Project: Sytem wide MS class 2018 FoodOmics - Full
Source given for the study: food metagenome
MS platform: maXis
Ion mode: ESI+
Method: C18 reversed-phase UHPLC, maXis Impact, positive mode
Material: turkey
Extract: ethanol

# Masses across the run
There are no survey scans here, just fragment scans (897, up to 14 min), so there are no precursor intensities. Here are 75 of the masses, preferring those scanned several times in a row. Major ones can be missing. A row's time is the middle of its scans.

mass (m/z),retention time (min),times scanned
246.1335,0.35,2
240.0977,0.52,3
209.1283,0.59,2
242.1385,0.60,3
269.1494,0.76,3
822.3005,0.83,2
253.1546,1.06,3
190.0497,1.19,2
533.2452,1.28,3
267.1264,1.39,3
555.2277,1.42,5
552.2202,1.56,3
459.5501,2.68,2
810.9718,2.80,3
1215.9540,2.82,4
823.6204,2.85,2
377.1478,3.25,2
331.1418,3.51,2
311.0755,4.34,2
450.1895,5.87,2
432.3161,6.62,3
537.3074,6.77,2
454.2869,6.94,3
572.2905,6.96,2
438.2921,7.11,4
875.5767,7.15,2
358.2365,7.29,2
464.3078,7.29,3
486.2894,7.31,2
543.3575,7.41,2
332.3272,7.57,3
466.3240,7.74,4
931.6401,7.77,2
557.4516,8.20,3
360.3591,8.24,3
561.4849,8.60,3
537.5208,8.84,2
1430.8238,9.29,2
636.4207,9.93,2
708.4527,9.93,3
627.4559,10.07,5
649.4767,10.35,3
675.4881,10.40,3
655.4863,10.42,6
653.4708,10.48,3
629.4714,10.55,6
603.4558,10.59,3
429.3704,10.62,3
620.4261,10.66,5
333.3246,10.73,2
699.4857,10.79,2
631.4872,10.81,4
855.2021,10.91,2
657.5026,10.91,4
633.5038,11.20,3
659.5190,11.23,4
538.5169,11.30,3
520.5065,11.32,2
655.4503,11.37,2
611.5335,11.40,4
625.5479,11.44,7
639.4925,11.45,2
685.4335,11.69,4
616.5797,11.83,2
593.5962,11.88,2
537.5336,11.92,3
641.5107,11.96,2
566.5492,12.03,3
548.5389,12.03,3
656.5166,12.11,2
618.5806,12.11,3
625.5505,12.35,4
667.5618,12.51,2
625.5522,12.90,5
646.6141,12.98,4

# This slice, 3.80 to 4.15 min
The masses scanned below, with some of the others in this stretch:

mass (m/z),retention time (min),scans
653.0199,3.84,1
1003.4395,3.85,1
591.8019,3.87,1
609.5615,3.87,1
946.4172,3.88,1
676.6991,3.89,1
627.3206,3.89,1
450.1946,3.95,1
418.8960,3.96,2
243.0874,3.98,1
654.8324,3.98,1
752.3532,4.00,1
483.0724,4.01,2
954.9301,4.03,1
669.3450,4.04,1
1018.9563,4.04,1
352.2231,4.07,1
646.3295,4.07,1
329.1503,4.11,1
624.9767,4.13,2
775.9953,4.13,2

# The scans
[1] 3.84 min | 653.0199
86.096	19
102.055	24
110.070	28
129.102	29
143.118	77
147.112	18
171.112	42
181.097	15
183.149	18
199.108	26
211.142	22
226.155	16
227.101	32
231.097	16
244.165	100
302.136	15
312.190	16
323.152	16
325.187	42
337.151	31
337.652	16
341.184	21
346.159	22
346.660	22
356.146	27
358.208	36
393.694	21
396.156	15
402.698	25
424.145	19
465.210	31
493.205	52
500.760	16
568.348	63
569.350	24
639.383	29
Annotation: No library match. No formula scored well. By mass alone: 102.055 C4H8NO2+, 86.096 C5H12N+. Possible markers: 86.096 (leucine or isoleucine immonium).

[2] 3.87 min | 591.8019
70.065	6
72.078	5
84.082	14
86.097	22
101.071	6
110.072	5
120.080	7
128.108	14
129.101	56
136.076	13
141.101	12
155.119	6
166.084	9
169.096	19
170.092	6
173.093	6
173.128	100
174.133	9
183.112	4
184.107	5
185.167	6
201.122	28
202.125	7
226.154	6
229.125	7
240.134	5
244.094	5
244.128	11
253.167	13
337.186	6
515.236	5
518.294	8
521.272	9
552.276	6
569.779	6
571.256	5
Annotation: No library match. No formula scored well. By mass alone: 120.080 C8H10N+, 101.071 C4H9N2O+, 86.097 C5H12N+, 84.082 C5H10N+, 70.065 C4H8N+. Possible markers: 86.097 (leucine or isoleucine immonium).

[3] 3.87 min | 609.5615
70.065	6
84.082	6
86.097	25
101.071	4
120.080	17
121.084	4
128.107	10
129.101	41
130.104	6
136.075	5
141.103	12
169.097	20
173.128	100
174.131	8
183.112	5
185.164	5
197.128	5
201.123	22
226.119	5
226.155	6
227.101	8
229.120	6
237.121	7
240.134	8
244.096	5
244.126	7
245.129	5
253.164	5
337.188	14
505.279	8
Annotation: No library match. No formula scored well. By mass alone: 128.107 C7H14NO+, 120.080 C8H10N+, 86.097 C5H12N+, 84.082 C5H10N+, 70.065 C4H8N+. Possible markers: 120.080 (phenylalanine immonium), 86.097 (leucine or isoleucine immonium).

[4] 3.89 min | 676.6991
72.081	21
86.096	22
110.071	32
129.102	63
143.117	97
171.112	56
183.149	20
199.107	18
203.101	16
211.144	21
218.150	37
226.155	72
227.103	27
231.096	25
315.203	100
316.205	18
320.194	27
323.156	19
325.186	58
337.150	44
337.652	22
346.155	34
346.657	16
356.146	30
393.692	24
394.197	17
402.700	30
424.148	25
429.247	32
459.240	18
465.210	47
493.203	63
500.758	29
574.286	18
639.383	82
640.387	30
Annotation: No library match. No formula scored well. By mass alone: 86.096 C5H12N+, 72.081 C4H10N+. Possible markers: 86.096 (leucine or isoleucine immonium).

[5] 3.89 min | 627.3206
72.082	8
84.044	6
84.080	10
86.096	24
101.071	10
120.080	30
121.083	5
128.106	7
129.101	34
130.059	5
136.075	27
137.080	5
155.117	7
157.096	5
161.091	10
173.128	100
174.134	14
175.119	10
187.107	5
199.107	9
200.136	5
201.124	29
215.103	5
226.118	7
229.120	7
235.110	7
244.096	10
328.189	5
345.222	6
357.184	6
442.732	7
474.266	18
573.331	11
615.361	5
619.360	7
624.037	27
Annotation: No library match. No formula scored well. By mass alone: 120.080 C8H10N+, 101.071 C4H9N2O+, 86.096 C5H12N+, 84.080 C5H10N+, 84.044 C4H6NO+. Possible markers: 120.080 (phenylalanine immonium), 86.096 (leucine or isoleucine immonium).

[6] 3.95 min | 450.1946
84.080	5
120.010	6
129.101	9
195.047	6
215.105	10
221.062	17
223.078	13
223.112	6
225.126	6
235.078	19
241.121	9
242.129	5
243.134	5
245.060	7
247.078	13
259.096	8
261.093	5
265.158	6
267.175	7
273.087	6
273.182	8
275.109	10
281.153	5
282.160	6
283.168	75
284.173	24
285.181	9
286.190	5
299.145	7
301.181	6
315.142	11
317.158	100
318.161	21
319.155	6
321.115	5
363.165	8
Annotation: Ion C23H32NO6S+, likely [M+H]+ of C23H31NO6S; structure open.
Peaks:
  84.080 C5H10N+
  120.010 C3H6NO2S+
  195.047 C10H11O2S+
  215.105 C14H15O2+
  221.062 C12H13O2S+
  223.078 C12H15O2S+
  223.112 C13H19OS+
  225.126 C16H17O+
  235.078 C13H15O2S+
  243.134 C16H19O2+
  247.078 C14H15O2S+
  261.093 C15H17O2S+
  273.182 C18H25O2+
  275.109 C16H19O2S+
  285.181 C19H25O2+
  315.142 C19H23O2S+
  319.155 C15H27O5S+

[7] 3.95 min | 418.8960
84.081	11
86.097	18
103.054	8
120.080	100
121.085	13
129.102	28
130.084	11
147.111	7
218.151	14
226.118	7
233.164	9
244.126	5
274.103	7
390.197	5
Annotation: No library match. No formula scored well. By mass alone: 120.080 C8H10N+, 103.054 C8H7+, 86.097 C5H12N+, 84.081 C5H10N+. Possible markers: 120.080 (phenylalanine immonium), 86.097 (leucine or isoleucine immonium).

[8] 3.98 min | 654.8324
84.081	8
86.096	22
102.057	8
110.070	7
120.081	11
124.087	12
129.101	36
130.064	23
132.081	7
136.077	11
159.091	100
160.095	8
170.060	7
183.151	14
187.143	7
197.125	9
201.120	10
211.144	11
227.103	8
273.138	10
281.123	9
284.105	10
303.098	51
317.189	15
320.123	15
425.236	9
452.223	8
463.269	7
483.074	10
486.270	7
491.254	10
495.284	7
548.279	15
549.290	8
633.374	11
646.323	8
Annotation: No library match. No formula scored well. By mass alone: 130.064 C9H8N+, 86.096 C5H12N+, 84.081 C5H10N+. Possible markers: 130.064 (indole methylene), 86.096 (leucine or isoleucine immonium).

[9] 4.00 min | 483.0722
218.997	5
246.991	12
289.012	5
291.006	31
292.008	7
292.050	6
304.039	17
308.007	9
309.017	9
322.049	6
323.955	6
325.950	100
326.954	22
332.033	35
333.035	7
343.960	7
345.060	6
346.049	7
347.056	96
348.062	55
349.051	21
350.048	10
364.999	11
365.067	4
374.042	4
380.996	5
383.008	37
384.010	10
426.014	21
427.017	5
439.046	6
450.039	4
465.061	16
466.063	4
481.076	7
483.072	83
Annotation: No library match. Ranked ion formulas (unconfirmed): C14H20N4O13P+ 0.38. Neutral losses: H2O to 465.061.

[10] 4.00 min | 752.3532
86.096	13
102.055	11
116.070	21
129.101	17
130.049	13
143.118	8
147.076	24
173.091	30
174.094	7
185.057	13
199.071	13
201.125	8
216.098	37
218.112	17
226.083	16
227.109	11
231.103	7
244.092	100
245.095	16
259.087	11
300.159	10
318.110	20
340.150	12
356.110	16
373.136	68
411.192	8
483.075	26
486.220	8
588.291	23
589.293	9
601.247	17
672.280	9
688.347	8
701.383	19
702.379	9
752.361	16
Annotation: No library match. No formula scored well. By mass alone: 143.118 C7H15N2O+, 116.070 C5H10NO2+, 102.055 C4H8NO2+, 86.096 C5H12N+.

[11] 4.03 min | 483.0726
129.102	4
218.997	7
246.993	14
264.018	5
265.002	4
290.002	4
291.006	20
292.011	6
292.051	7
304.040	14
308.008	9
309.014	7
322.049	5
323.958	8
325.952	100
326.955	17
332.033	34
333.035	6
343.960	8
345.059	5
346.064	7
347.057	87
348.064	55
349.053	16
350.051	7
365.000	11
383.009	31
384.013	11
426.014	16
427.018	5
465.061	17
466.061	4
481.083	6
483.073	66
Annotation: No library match. Ranked ion formulas (unconfirmed): C14H20N4O13P+ 0.45. Neutral losses: H2O to 465.061.

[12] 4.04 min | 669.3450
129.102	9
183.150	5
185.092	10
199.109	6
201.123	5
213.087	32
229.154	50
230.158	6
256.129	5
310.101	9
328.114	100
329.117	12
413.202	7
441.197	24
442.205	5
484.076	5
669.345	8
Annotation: Ion C30H49N6O11+, likely [M+H]+ of C30H48N6O11; structure open.
Peaks:
  129.102 C6H13N2O+
  185.092 C8H13N2O3+
  201.123 C9H17N2O3+
  229.154 C11H21N2O3+
  310.101 C13H16N3O6+
  441.197 C19H29N4O8+
  442.205 C21H32NO9+
  669.345 precursor

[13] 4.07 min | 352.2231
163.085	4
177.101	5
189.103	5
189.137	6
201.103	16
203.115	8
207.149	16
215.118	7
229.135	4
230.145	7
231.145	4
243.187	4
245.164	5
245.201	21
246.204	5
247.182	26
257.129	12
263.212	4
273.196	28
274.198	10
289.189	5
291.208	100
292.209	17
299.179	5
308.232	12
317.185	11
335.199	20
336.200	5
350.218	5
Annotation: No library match. Ranked ion formulas (unconfirmed): C16H35NO5P+ 0.51. Under C16H35NO5P+: assigned ions: 317.185 C16H30O4P+, 308.232 C15H35NO3P+, 291.208 C15H32O3P+, 289.189 C15H30O3P+, 257.129 C13H22O3P+. Neutral losses: H2O + NH3 to 317.185, CO2 to 308.232.

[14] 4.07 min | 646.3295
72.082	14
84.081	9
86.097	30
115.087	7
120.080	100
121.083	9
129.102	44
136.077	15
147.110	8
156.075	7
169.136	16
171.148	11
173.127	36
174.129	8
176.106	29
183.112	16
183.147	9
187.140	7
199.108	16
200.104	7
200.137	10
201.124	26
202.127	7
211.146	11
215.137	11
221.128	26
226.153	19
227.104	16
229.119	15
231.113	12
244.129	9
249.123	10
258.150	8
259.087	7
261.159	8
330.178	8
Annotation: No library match. No formula scored well. By mass alone: 147.110 C6H15N2O2+, 120.080 C8H10N+, 115.087 C5H11N2O+, 84.081 C5H10N+. Possible markers: 120.080 (phenylalanine immonium).

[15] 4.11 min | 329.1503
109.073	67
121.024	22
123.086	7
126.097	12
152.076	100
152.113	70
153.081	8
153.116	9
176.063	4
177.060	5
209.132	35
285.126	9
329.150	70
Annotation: Best ion formula, uncertain: C18H21N2O4+. This scan alone may not settle the call.

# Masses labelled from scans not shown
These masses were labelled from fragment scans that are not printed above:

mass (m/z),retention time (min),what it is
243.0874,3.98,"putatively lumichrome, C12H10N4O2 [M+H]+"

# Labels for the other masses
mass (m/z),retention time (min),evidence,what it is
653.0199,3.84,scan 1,unassigned
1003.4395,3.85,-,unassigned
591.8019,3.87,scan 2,unassigned
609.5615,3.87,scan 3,unassigned
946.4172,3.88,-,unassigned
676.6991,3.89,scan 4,unassigned
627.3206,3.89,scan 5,unassigned
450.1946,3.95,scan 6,probably C23H31NO6S [M+H]+
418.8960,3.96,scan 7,unassigned
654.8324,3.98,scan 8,unassigned
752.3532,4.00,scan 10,unassigned
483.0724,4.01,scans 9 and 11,unassigned
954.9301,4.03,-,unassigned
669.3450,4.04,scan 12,probably C30H48N6O11 [M+H]+
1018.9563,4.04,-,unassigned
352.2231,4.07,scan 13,unassigned
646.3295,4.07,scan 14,unassigned
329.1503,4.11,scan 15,tentatively C18H21N2O4+
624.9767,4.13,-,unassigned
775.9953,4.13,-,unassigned